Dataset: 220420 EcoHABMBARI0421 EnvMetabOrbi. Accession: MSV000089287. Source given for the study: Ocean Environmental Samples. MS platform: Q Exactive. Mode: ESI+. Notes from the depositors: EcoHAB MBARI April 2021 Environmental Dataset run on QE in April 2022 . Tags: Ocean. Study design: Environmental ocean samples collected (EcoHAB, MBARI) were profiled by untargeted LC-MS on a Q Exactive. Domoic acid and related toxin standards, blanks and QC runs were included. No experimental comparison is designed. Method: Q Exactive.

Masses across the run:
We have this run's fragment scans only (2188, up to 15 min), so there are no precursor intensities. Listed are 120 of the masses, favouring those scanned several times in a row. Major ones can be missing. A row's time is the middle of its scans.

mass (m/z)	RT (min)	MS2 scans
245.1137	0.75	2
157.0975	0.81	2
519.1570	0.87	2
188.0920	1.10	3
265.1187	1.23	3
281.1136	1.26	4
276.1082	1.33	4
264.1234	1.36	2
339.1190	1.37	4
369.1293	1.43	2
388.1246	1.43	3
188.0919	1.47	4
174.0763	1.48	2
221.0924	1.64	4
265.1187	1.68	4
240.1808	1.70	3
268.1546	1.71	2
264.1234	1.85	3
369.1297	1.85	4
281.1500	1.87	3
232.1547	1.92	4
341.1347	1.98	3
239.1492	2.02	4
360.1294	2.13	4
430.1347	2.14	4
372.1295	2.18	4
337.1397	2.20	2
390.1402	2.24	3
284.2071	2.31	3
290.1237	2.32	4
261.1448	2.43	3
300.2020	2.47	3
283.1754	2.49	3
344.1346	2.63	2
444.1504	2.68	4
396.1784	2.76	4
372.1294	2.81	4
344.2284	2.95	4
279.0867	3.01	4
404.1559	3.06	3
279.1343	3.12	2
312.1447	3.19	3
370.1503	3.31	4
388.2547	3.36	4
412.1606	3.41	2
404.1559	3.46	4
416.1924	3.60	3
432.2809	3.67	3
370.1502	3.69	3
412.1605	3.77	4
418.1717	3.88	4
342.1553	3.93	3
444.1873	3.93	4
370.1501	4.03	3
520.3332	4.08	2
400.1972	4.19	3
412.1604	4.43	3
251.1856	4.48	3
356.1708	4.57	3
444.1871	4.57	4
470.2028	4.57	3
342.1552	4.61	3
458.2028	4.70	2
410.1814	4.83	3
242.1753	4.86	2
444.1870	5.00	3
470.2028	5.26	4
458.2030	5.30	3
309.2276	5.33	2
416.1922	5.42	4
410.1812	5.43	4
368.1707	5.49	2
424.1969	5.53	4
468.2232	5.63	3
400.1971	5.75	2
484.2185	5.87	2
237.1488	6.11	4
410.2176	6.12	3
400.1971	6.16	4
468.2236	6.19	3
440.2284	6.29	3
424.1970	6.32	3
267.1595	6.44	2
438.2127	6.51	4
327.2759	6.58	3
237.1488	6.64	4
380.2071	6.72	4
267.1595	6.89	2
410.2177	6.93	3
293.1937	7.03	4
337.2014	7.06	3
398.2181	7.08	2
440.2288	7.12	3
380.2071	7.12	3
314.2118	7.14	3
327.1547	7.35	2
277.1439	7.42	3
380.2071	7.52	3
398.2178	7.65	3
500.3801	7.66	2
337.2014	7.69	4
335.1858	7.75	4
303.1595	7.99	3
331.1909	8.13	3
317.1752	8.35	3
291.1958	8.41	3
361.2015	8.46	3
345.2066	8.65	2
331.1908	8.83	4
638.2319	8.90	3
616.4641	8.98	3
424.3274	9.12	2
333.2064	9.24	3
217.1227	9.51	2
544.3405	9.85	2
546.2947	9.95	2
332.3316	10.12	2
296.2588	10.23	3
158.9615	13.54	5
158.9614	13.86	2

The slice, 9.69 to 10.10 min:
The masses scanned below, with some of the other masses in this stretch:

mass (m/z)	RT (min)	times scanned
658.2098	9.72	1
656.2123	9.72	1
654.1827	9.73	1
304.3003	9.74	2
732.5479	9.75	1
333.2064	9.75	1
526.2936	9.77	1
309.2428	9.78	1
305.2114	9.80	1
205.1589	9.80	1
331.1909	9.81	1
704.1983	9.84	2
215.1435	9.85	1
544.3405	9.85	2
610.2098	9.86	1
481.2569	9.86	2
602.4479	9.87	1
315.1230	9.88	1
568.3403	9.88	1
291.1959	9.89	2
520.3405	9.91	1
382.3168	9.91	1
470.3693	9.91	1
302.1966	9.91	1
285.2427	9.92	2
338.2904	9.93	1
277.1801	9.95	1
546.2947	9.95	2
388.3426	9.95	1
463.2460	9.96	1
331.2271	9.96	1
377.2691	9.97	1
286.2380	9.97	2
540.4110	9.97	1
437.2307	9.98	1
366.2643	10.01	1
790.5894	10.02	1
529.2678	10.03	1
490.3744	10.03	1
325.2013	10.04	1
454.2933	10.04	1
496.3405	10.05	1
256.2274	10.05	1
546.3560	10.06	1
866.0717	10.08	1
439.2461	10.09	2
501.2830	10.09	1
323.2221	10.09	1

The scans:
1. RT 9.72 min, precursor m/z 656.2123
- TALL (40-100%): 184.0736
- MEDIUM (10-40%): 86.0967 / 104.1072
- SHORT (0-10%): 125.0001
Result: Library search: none. No confident formula. Fragments with one fitting formula: 104.1072 C5H14NO+, 86.0967 C5H12N+.

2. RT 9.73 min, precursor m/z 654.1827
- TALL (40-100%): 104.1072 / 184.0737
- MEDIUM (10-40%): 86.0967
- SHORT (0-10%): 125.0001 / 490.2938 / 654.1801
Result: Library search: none. No confident formula. Fragments with one fitting formula: 104.1072 C5H14NO+, 86.0967 C5H12N+.

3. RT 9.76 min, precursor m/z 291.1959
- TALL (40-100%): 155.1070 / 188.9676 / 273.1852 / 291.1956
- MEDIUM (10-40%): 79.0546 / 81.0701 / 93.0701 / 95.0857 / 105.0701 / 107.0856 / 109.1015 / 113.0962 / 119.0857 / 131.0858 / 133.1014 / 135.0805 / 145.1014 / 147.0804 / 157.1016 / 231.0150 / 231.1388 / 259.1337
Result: The ion is C18H27O3+.
Possible structures for C18H26O3 [M+H]+ (probability): 7% Ecklonialactone A, CCC1OC(=O)CCCCC=CCC=CC2C1CC1OC12; 93% other
Peak assignments: 79.0546 = C6H7+; 81.0701 = C6H9+; 93.0701 = C7H9+; 95.0857 = C7H11+; 105.0701 = C8H9+; 107.0856 = C8H11+; 109.1015 = C8H13+; 113.0962 = C7H13O+; 119.0857 = C9H11+; 131.0858 = C10H11+; 133.1014 = C10H13+; 135.0805 = C9H11O+; 145.1014 = C11H13+; 147.0804 = C10H11O+; 155.1070 = C9H15O2+; 157.1016 = C12H13+; 231.1388 = C15H19O2+ (loss of C3H8O); 273.1852 = C18H25O2+ (loss of H2O); 291.1956 = C18H27O3+ (precursor)

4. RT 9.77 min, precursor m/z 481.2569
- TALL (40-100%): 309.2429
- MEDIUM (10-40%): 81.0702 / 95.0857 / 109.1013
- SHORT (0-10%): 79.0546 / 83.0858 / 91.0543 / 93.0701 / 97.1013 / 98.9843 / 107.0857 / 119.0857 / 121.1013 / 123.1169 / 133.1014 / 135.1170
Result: Lipid LPG 16:2 (C22H41O9P, [M+H]+); chains and positions are not fixed.
Peak assignments: 79.0546 = C6H7+; 81.0702 = C6H9+; 83.0858 = C6H11+; 93.0701 = C7H9+; 95.0857 = C7H11+; 107.0857 = C8H11+; 109.1013 = C8H13+; 121.1013 = C9H13+; 123.1169 = C9H15+; 133.1014 = C10H13+; 135.1170 = C10H15+; 309.2429 = C19H33O3+

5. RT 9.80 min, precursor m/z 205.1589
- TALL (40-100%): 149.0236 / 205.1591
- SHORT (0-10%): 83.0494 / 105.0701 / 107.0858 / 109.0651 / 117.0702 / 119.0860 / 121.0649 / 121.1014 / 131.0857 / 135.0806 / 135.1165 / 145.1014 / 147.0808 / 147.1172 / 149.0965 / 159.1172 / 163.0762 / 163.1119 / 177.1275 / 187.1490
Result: The ion is C14H21O+.

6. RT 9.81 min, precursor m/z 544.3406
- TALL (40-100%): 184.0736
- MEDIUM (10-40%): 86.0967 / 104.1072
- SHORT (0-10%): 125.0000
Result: lysophosphatidylcholine; LPC 20:4; C28H50NO7P; [M+H]+.
Peak assignments: 86.0967 = C5H12N+; 104.1072 = C5H14NO+; 125.0000 = C2H6O4P+; 184.0736 = C5H15NO4P+

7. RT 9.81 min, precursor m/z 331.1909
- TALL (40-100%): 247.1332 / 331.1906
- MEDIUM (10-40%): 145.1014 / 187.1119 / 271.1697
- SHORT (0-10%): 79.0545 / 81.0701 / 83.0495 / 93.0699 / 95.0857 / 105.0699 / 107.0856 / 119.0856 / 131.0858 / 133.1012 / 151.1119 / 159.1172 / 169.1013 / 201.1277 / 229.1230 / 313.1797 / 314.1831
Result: The ion is C20H27O4+.
Peak assignments: 79.0545 = C6H7+; 81.0701 = C6H9+; 83.0495 = C5H7O+; 93.0699 = C7H9+; 95.0857 = C7H11+; 105.0699 = C8H9+; 107.0856 = C8H11+; 119.0856 = C9H11+; 131.0858 = C10H11+; 133.1012 = C10H13+; 145.1014 = C11H13+; 151.1119 = C10H15O+; 159.1172 = C12H15+; 169.1013 = C13H13+; 187.1119 = C13H15O+; 201.1277 = C14H17O+; 229.1230 = C15H17O2+; 247.1332 = C15H19O3+ (loss of C5H8O); 271.1697 = C18H23O2+ (loss of C2H4O2); 313.1797 = C20H25O3+ (loss of H2O); 331.1906 = C20H27O4+ (precursor)

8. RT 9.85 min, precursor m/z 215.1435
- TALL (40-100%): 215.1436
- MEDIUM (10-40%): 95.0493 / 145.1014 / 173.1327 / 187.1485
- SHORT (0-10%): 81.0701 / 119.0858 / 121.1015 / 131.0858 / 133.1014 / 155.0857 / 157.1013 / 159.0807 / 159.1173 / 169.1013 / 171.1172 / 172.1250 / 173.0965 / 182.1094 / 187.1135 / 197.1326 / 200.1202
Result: The ion is C15H19O+. Likely class: Prenol lipids.
Peak assignments: 81.0701 = C6H9+; 95.0493 = C6H7O+; 119.0858 = C9H11+ (loss of C6H8O); 121.1015 = C9H13+ (loss of C6H6O); 131.0858 = C10H11+ (loss of C5H8O); 133.1014 = C10H13+ (loss of C5H6O); 145.1014 = C11H13+ (loss of C4H6O); 155.0857 = C12H11+ (loss of C3H8O); 157.1013 = C12H13+ (loss of C3H6O); 159.0807 = C11H11O+ (loss of C4H8); 159.1173 = C12H15+ (loss of C3H4O); 169.1013 = C13H13+ (loss of C2H6O); 171.1172 = C13H15+ (loss of C2H4O); 172.1250 = C13H16+•; 173.0965 = C12H13O+ (loss of C3H6); 173.1327 = C13H17+ (loss of C2H2O); 182.1094 = C14H14+•; 187.1485 = C14H19+ (loss of CO); 197.1326 = C15H17+ (loss of H2O); 200.1202 = C14H16O+•; 215.1436 = C15H19O+ (precursor)

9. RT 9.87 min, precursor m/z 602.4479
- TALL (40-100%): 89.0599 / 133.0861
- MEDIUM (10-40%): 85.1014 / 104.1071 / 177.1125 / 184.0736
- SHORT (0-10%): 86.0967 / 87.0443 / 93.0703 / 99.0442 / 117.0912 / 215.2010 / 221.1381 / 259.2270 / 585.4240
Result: The ion is C29H64NO11+.
Peak assignments: 85.1014 = C6H13+; 87.0443 = C4H7O2+; 89.0599 = C4H9O2+; 117.0912 = C6H13O2+; 133.0861 = C6H13O3+; 177.1125 = C8H17O4+; 215.2010 = C13H27O2+; 259.2270 = C15H31O3+

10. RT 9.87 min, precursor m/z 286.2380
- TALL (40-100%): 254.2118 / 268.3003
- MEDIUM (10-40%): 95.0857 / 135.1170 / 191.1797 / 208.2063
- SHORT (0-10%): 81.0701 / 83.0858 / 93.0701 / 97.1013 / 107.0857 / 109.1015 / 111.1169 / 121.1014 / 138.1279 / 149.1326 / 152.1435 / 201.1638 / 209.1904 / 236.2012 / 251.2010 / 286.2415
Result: Ion C16H32NO3+, likely [M+H]+ of C16H31NO3; structure open.
Peak assignments: 81.0701 = C6H9+; 83.0858 = C6H11+; 95.0857 = C7H11+; 97.1013 = C7H13+; 107.0857 = C8H11+; 109.1015 = C8H13+; 121.1014 = C9H13+; 135.1170 = C10H15+; 138.1279 = C9H16N+; 152.1435 = C10H18N+; 191.1797 = C14H23+; 208.2063 = C14H26N+ (loss of C2H6O3); 209.1904 = C14H25O+ (loss of C2H7NO2); 236.2012 = C15H26NO+; 251.2010 = C16H27O2+ (loss of H2O + NH3); 254.2118 = C15H28NO2+ (loss of CH4O); 286.2415 = C16H32NO3+ (precursor)

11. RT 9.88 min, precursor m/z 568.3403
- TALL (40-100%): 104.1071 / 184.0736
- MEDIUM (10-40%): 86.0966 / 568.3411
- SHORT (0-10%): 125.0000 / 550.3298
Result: Fragments are those of a lysophosphatidylcholine. Mass fits LPC 22:6, C30H50NO7P, as [M+H]+. The chain is known only by its carbons and double bonds.
Peak assignments: 86.0966 = C5H12N+; 104.1071 = C5H14NO+; 125.0000 = C2H6O4P+; 184.0736 = C5H15NO4P+; 550.3298 = C30H49NO6P+ (loss of H2O); 568.3411 = C30H51NO7P+ (precursor)

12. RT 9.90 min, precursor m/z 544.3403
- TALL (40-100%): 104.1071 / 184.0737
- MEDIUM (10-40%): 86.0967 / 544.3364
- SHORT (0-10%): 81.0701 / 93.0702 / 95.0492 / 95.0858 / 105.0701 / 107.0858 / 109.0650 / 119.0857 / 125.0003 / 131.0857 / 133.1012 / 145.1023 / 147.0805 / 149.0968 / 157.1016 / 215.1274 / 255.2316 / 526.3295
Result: [M+H]+ of LPC 20:4, C28H50NO7P (rule-based lipid annotation).
Peak assignments: 81.0701 = C6H9+; 86.0967 = C5H12N+; 93.0702 = C7H9+; 104.1071 = C5H14NO+; 105.0701 = C8H9+; 107.0858 = C8H11+; 109.0650 = C7H9O+; 119.0857 = C9H11+; 125.0003 = C2H6O4P+; 131.0857 = C10H11+; 145.1023 = C11H13+; 147.0805 = C10H11O+; 149.0968 = C10H13O+; 184.0737 = C5H15NO4P+; 215.1274 = C11H19O4+; 255.2316 = C16H31O2+; 526.3295 = C28H49NO6P+ (loss of H2O); 544.3364 = C28H51NO7P+ (precursor)

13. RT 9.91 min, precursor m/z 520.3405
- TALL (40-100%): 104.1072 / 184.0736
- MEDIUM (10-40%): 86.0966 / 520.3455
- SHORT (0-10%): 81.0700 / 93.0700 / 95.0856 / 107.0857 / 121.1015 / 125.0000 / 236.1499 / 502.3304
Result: [M+H]+ of LPC 18:2, C26H50NO7P (rule-based lipid annotation). Double-bond position and branching are not determined.
Peak assignments: 86.0966 = C5H12N+; 95.0856 = C7H11+; 104.1072 = C5H14NO+; 125.0000 = C2H6O4P+; 184.0736 = C5H15NO4P+; 502.3304 = C26H49NO6P+ (loss of H2O); 520.3455 = C26H51NO7P+ (precursor)

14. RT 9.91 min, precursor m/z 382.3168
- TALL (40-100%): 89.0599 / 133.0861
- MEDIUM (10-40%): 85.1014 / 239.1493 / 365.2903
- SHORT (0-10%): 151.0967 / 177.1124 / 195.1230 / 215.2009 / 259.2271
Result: Ion C19H44NO6+, likely [M+NH4]+ of C19H40O6; structure open. Likely class: Organooxygen compounds.
Peak assignments: 85.1014 = C6H13+; 89.0599 = C4H9O2+; 133.0861 = C6H13O3+; 177.1124 = C8H17O4+; 239.1493 = C10H23O6+; 365.2903 = C19H41O6+ (loss of NH3)

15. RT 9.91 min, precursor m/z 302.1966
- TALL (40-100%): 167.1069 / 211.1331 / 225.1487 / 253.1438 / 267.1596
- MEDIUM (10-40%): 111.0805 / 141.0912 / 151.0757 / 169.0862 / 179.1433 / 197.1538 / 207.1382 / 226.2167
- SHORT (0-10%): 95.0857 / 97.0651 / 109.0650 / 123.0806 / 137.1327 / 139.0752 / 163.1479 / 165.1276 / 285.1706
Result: The ion is C15H28NO5+.
Peak assignments: 95.0857 = C7H11+; 97.0651 = C6H9O+; 109.0650 = C7H9O+; 111.0805 = C7H11O+; 123.0806 = C8H11O+; 137.1327 = C10H17+; 139.0752 = C8H11O2+; 141.0912 = C8H13O2+; 151.0757 = C9H11O2+; 163.1479 = C12H19+; 165.1276 = C11H17O+; 167.1069 = C10H15O2+; 169.0862 = C9H13O3+; 179.1433 = C12H19O+; 197.1538 = C12H21O2+; 207.1382 = C13H19O2+; 211.1331 = C12H19O3+ (loss of C3H9NO2); 225.1487 = C13H21O3+ (loss of C2H7NO2); 253.1438 = C14H21O4+; 267.1596 = C15H23O4+ (loss of H2O + NH3); 285.1706 = C15H25O5+ (loss of NH3)

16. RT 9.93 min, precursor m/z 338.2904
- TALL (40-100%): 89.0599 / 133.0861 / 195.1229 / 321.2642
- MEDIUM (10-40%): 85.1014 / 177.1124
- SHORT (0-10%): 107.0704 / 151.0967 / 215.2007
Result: Ion C17H40NO5+, likely [M+NH4]+ of C17H36O5; structure open. Likely class: Organooxygen compounds.
Possible structures for C17H36O5 [M+NH4]+ (probability): 34% 2-[2-[2-(2-nonoxyethoxy)ethoxy]ethoxy]ethanol, CCCCCCCCCOCCOCCOCCOCCO; 6% 2-[2-[2-[2-(7-methyloctoxy)ethoxy]ethoxy]ethoxy]ethanol, CC(C)CCCCCCOCCOCCOCCOCCO; 60% other
Peak assignments: 85.1014 = C6H13+; 107.0704 = C4H11O3+; 151.0967 = C6H15O4+; 195.1229 = C8H19O5+; 321.2642 = C17H37O5+ (loss of NH3)

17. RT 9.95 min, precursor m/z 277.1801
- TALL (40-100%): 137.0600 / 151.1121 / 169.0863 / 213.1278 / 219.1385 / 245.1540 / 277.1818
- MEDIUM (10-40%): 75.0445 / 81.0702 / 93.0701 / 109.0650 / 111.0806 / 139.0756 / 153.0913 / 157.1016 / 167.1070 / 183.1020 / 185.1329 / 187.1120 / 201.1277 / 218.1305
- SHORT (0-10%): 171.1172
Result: The ion is C17H25O3+.
Peak assignments: 75.0445 = C3H7O2+; 81.0702 = C6H9+; 93.0701 = C7H9+; 109.0650 = C7H9O+; 111.0806 = C7H11O+; 137.0600 = C8H9O2+; 139.0756 = C8H11O2+; 151.1121 = C10H15O+; 153.0913 = C9H13O2+; 157.1016 = C12H13+; 167.1070 = C10H15O2+; 169.0863 = C9H13O3+; 171.1172 = C13H15+; 183.1020 = C10H15O3+ (loss of C7H10); 185.1329 = C14H17+ (loss of C3H8O3); 187.1120 = C13H15O+ (loss of C4H10O2); 201.1277 = C14H17O+ (loss of C3H8O2); 213.1278 = C15H17O+; 218.1305 = C14H18O2+•; 219.1385 = C14H19O2+ (loss of C3H6O); 245.1540 = C16H21O2+ (loss of CH4O); 277.1818 = C17H25O3+ (precursor)

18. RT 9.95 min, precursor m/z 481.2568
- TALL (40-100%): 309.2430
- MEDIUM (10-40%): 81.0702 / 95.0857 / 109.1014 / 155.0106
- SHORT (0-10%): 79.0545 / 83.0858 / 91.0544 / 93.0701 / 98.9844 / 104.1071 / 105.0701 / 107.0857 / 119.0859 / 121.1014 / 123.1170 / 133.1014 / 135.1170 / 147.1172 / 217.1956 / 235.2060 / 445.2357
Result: Lipid LPG 16:2 (C22H41O9P, [M+H]+); chains and positions are not fixed.
Peak assignments: 79.0545 = C6H7+; 81.0702 = C6H9+; 83.0858 = C6H11+; 93.0701 = C7H9+; 95.0857 = C7H11+; 98.9844 = H4O4P+; 105.0701 = C8H9+; 107.0857 = C8H11+; 109.1014 = C8H13+; 119.0859 = C9H11+; 121.1014 = C9H13+; 123.1170 = C9H15+; 133.1014 = C10H13+; 135.1170 = C10H15+; 147.1172 = C11H15+; 155.0106 = C3H8O5P+; 217.1956 = C16H25+; 235.2060 = C16H27O+; 309.2430 = C19H33O3+; 445.2357 = C22H38O7P+ (loss of 2 H2O)

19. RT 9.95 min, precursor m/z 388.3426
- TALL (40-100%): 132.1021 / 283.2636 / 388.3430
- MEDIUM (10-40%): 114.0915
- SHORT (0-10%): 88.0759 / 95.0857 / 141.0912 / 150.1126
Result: Ion C22H46NO4+, likely [M+H]+ of C22H45NO4; structure open.
Possible structures for C22H45NO4 [M+H]+ (probability): 43% 2-[bis(2-hydroxyethyl)amino]ethyl hexadecanoate, CCCCCCCCCCCCCCCC(=O)OCCN(CCO)CCO; 57% other
Peak assignments: 88.0759 = C4H10NO+; 114.0915 = C6H12NO+; 132.1021 = C6H14NO2+; 141.0912 = C8H13O2+; 283.2636 = C18H35O2+; 388.3430 = C22H46NO4+ (precursor)

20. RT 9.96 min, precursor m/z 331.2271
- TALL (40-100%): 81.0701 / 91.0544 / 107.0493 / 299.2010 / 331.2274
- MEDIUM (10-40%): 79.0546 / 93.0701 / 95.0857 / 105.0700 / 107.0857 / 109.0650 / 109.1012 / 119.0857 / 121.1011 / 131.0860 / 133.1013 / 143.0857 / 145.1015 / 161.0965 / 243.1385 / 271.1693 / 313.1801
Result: The ion is C21H31O3+.
Peak assignments: 79.0546 = C6H7+; 81.0701 = C6H9+; 91.0544 = C7H7+; 93.0701 = C7H9+; 95.0857 = C7H11+; 105.0700 = C8H9+; 107.0493 = C7H7O+; 107.0857 = C8H11+; 109.0650 = C7H9O+; 109.1012 = C8H13+; 119.0857 = C9H11+; 121.1011 = C9H13+; 131.0860 = C10H11+; 133.1013 = C10H13+; 143.0857 = C11H11+; 145.1015 = C11H13+; 161.0965 = C11H13O+; 243.1385 = C16H19O2+ (loss of C5H12O); 271.1693 = C18H23O2+ (loss of C3H8O); 299.2010 = C20H27O2+ (loss of CH4O); 331.2274 = C21H31O3+ (precursor)

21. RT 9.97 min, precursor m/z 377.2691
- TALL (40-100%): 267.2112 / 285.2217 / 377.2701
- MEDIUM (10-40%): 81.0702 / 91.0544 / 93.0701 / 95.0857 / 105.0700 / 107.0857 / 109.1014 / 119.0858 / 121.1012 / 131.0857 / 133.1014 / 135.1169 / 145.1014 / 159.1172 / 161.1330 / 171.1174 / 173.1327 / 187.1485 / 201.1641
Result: The ion is C23H37O4+.
Peak assignments: 81.0702 = C6H9+; 91.0544 = C7H7+; 93.0701 = C7H9+; 95.0857 = C7H11+; 105.0700 = C8H9+; 107.0857 = C8H11+; 109.1014 = C8H13+; 119.0858 = C9H11+; 121.1012 = C9H13+; 131.0857 = C10H11+; 133.1014 = C10H13+; 135.1169 = C10H15+; 145.1014 = C11H13+; 159.1172 = C12H15+; 161.1330 = C12H17+; 171.1174 = C13H15+; 173.1327 = C13H17+; 187.1485 = C14H19+; 201.1641 = C15H21+; 267.2112 = C20H27+; 285.2217 = C20H29O+ (loss of C3H8O3); 377.2701 = C23H37O4+ (precursor)

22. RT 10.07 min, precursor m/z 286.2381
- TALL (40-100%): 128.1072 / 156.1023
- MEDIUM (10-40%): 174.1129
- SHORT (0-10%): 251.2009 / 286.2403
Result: Ion C16H32NO3+, likely [M+H]+ of C16H31NO3; structure open.
Peak assignments: 128.1072 = C7H14NO+; 156.1023 = C8H14NO2+; 174.1129 = C8H16NO3+; 286.2403 = C16H32NO3+ (precursor)

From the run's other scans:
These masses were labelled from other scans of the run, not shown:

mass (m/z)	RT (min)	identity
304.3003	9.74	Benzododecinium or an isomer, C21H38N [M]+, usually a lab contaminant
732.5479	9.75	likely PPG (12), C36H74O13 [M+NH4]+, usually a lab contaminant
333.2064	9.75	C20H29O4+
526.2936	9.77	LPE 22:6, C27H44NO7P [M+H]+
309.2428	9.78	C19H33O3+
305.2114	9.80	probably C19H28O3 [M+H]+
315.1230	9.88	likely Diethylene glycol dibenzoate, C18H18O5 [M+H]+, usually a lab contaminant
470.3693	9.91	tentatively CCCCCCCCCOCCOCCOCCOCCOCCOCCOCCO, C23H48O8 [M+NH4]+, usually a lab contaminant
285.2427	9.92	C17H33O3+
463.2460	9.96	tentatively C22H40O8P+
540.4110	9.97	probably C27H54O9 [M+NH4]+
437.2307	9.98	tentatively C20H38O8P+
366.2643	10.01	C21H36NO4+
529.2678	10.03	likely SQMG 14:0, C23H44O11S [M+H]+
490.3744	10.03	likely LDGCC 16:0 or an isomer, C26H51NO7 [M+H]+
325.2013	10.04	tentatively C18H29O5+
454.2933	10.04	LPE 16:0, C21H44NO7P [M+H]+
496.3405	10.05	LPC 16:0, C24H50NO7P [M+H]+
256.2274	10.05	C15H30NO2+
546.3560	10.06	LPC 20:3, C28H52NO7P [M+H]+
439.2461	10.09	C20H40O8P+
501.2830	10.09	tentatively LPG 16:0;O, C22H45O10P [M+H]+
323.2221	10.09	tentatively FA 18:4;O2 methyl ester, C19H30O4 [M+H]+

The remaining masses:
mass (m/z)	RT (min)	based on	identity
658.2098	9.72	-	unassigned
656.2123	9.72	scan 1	unassigned
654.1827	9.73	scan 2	unassigned
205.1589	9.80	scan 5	probably C14H21O+
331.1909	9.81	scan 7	C20H27O4+
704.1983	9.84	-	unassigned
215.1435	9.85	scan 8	C15H19O+
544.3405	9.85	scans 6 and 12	LPC 20:4, C28H50NO7P [M+H]+
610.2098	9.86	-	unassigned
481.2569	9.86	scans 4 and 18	LPG 16:2, C22H41O9P [M+H]+
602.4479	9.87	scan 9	C29H64NO11+
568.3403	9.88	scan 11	LPC 22:6, C30H50NO7P [M+H]+
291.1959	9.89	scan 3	C18H27O3+
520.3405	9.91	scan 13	LPC 18:2, C26H50NO7P [M+H]+
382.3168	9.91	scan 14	probably C19H40O6 [M+NH4]+
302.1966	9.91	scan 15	C15H28NO5+
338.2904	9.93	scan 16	probably C17H36O5 [M+NH4]+
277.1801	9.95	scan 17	C17H25O3+
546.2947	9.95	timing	probably [M+NH4]+ of the molecule that gives 529.2678 (likely SQMG 14:0)
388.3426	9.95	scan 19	probably C22H45NO4 [M+H]+
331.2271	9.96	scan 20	C21H31O3+
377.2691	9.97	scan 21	C23H37O4+
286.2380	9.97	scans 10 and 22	probably C16H31NO3 [M+H]+
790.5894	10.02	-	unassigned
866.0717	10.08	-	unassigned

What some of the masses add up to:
- At 10.03 min, 2 masses probably come from one molecule, likely SQMG 14:0 (C23H44O11S): 529.2678 [M+H]+ and 546.2947 [M+NH4]+.